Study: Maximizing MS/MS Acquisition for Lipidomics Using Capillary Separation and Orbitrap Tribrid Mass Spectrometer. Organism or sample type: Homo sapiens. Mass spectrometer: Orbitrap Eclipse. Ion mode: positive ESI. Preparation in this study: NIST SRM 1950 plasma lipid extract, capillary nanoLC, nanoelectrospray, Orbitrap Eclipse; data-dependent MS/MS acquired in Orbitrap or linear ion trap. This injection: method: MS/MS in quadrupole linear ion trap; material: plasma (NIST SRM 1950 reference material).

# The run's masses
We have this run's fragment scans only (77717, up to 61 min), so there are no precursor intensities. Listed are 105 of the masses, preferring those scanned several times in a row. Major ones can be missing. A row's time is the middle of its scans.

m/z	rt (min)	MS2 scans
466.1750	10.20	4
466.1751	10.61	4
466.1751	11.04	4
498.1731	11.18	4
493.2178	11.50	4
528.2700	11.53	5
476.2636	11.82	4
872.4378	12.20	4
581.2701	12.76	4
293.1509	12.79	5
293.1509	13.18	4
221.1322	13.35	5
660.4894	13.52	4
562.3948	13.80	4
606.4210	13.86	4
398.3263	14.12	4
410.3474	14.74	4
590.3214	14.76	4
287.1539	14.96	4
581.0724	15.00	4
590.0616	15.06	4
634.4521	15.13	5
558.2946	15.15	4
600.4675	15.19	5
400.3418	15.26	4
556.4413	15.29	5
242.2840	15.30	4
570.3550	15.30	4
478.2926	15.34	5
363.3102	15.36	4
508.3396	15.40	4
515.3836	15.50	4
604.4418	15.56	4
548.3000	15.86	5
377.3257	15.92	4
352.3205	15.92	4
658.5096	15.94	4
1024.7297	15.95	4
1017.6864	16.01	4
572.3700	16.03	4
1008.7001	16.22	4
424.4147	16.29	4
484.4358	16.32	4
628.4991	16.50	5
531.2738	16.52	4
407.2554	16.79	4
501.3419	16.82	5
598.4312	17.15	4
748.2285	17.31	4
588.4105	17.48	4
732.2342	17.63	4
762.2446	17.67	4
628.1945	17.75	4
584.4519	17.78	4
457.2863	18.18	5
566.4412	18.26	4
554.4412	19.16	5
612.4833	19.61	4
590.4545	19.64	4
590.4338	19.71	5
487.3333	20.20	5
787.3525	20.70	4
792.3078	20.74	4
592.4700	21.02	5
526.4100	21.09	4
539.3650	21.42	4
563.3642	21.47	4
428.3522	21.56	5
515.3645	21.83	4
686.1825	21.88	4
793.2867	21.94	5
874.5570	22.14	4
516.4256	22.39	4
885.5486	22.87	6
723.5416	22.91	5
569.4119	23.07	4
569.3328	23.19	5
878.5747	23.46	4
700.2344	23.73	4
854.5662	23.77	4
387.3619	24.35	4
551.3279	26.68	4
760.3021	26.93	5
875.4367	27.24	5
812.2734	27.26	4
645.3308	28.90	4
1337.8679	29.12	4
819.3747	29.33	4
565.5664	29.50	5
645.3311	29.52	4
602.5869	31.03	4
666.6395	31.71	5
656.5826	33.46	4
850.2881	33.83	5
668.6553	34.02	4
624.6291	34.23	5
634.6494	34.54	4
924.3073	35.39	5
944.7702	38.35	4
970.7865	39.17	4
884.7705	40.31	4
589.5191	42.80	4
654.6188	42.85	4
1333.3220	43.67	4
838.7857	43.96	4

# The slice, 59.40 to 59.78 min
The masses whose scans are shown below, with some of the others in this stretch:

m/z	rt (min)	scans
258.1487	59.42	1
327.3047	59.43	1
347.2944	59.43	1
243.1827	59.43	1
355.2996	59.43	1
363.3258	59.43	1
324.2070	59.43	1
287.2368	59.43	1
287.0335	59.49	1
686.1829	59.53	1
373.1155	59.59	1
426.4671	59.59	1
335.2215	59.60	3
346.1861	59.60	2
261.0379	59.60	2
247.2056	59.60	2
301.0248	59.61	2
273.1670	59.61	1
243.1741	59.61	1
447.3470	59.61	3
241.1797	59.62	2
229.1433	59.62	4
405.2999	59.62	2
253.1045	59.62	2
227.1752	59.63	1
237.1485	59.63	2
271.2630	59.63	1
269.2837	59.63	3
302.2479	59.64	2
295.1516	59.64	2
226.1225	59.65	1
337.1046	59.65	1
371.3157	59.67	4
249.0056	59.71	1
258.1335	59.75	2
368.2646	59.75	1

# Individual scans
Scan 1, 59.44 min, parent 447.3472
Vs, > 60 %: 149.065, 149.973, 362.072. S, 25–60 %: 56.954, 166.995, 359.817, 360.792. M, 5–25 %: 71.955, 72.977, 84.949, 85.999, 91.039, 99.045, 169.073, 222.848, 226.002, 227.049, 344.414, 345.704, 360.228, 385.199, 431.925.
Tentative composition C28H47O4+. Some main peaks are unassigned, so the spectrum may be mixed.

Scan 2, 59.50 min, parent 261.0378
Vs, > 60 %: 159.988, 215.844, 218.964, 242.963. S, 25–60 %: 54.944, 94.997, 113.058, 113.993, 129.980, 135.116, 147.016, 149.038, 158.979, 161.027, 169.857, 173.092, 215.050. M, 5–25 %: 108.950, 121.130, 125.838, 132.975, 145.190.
Unassigned.

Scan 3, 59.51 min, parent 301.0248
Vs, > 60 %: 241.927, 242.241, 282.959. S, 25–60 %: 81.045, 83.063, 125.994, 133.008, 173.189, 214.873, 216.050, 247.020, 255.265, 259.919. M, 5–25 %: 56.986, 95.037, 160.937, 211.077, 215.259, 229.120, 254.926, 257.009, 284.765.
Unknown.

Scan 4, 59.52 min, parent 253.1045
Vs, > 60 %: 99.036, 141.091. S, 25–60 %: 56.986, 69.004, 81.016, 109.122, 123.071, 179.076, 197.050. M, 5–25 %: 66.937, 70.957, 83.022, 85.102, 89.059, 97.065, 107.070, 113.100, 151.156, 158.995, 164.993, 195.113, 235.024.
Unknown.

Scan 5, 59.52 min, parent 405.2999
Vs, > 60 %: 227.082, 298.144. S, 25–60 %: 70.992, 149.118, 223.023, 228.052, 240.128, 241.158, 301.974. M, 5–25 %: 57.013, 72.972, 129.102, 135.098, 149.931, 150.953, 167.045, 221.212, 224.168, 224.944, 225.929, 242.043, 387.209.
No annotation.

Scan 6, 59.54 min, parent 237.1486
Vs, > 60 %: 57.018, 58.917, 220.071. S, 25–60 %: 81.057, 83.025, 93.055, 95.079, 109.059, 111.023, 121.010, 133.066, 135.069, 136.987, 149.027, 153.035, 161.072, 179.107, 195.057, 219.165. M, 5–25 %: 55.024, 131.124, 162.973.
Tentative composition C14H21O3+. Some main peaks are unassigned, so the spectrum may be mixed.

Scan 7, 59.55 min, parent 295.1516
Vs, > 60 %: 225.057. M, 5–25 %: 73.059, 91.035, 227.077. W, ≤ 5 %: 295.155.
Tentative composition C14H24NaO5+. Another ion of the same compound would help confirm this. Some main peaks are unassigned, so the spectrum may be mixed.

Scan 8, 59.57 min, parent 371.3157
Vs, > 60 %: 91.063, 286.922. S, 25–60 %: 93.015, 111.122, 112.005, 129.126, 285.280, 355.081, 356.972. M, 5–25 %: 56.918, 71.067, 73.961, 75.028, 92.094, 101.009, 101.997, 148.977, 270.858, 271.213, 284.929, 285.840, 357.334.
No confident match or formula.

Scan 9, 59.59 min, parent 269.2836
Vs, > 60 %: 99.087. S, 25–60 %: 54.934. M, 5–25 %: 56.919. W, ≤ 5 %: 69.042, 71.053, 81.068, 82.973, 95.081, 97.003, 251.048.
Tentative composition C18H37O+. A better scan would help confirm this. Some main peaks are unassigned, so the spectrum may be mixed.

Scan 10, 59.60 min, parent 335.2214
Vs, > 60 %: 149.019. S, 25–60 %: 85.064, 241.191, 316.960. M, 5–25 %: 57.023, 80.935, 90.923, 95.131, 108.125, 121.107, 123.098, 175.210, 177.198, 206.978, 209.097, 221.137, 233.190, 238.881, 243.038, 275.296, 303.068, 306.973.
Tentative composition C20H31O4+.

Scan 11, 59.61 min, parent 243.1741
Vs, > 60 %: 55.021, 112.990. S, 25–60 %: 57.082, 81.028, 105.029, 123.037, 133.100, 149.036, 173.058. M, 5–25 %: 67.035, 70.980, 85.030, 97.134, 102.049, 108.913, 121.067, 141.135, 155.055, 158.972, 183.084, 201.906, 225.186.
Unassigned.

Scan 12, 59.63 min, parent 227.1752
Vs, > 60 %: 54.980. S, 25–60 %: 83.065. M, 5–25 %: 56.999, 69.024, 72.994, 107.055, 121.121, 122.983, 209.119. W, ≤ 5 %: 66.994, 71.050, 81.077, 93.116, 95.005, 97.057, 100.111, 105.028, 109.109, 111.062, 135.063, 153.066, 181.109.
Tentative composition C12H23N2O2+. Some main peaks are unassigned, so the spectrum may be mixed.

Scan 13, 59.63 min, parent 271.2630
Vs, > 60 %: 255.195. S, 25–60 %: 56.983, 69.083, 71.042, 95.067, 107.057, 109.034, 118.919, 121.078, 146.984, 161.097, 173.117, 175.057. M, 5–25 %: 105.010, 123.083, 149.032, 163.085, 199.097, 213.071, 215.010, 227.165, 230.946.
Tentative composition C17H35O2+. Some main peaks are unassigned, so the spectrum may be mixed.

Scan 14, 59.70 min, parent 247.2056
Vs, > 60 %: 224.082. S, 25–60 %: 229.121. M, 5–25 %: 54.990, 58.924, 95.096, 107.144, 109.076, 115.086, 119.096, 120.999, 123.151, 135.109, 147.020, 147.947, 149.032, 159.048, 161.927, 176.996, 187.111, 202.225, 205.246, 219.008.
Unknown.

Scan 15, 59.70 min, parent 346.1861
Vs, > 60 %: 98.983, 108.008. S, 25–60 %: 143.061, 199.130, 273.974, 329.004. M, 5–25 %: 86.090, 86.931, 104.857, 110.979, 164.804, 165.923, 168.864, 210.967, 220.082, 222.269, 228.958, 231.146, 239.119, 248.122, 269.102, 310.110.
Tentative composition C16H28NO7+. Some main peaks are unassigned, so the spectrum may be mixed.

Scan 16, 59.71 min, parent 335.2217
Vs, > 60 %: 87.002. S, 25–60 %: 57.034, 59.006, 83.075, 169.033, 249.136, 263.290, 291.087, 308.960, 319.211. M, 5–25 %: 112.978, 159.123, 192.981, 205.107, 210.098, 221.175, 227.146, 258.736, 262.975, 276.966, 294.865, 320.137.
Tentative composition C20H31O4+. Some main peaks are unassigned, so the spectrum may be mixed.

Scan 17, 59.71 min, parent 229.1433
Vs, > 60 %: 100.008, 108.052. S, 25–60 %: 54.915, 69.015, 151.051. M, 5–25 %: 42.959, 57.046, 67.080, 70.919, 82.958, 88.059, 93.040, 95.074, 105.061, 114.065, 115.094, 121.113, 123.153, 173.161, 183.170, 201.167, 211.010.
Tentative composition C12H21O4+. Another ion of the same compound would help confirm this. Some main peaks are unassigned, so the spectrum may be mixed.

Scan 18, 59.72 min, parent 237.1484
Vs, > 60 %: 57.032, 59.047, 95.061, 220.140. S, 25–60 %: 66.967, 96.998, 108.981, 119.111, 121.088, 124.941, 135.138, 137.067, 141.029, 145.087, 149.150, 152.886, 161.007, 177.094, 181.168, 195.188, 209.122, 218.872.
No confident match or formula.

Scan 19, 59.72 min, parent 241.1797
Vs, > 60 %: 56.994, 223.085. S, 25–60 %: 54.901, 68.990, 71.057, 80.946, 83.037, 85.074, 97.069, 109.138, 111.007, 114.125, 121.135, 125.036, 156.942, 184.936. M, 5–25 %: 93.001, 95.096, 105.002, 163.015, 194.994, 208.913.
Precursor loses C5H8O4 to 109.138.

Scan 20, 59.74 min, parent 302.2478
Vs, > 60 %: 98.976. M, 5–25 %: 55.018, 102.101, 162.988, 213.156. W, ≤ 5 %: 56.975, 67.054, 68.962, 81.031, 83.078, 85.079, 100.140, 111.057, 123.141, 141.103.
Tentative composition C20H32NO+. Some main peaks are unassigned, so the spectrum may be mixed.

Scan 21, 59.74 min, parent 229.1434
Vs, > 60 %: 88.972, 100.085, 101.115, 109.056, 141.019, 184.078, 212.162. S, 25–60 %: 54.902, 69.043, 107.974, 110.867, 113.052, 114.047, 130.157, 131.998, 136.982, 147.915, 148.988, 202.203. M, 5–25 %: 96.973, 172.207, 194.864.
Tentative composition C12H21O4+. Another ion of the same compound would help confirm this. Some main peaks are unassigned, so the spectrum may be mixed.

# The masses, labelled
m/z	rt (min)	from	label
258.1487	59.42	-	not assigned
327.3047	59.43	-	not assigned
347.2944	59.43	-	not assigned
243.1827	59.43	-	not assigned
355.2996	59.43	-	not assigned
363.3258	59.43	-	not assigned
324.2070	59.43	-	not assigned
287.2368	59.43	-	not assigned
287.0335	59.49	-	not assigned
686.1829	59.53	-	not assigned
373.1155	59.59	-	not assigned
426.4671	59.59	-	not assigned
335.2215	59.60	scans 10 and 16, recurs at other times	tentatively C20H31O4+ (perhaps background, or a peak's tail)
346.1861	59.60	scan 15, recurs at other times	tentatively C16H28NO7+ (the spectrum may be mixed) (perhaps background, or a peak's tail)
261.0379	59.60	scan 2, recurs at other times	not assigned (perhaps background, or a peak's tail)
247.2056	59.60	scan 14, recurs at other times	not assigned (perhaps background, or a peak's tail)
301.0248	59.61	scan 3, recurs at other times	not assigned (perhaps background, or a peak's tail)
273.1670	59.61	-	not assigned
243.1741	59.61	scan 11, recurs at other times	not assigned (perhaps background, or a peak's tail)
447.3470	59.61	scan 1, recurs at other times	tentatively C28H47O4+ (the spectrum may be mixed) (perhaps background, or a peak's tail)
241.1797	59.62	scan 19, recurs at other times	not assigned (perhaps background, or a peak's tail)
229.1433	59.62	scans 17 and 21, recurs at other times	tentatively C12H21O4+ (the spectrum may be mixed) (perhaps background, or a peak's tail)
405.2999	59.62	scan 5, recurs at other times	not assigned (perhaps background, or a peak's tail)
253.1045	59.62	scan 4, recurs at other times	not assigned (perhaps background, or a peak's tail)
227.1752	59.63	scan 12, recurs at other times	tentatively C12H23N2O2+ (the spectrum may be mixed) (perhaps background, or a peak's tail)
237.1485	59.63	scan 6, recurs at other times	tentatively C14H21O3+ (the spectrum may be mixed) (perhaps background, or a peak's tail)
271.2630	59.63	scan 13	tentatively C17H35O2+ (the spectrum may be mixed)
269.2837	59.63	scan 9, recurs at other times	tentatively C18H37O+ (the spectrum may be mixed) (perhaps background, or a peak's tail)
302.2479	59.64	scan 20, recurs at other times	tentatively C20H32NO+ (the spectrum may be mixed) (perhaps background, or a peak's tail)
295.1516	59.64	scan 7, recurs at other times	tentatively C14H24NaO5+ (the spectrum may be mixed) (perhaps background, or a peak's tail)
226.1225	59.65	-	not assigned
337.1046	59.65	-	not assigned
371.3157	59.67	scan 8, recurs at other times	not assigned (perhaps background, or a peak's tail)
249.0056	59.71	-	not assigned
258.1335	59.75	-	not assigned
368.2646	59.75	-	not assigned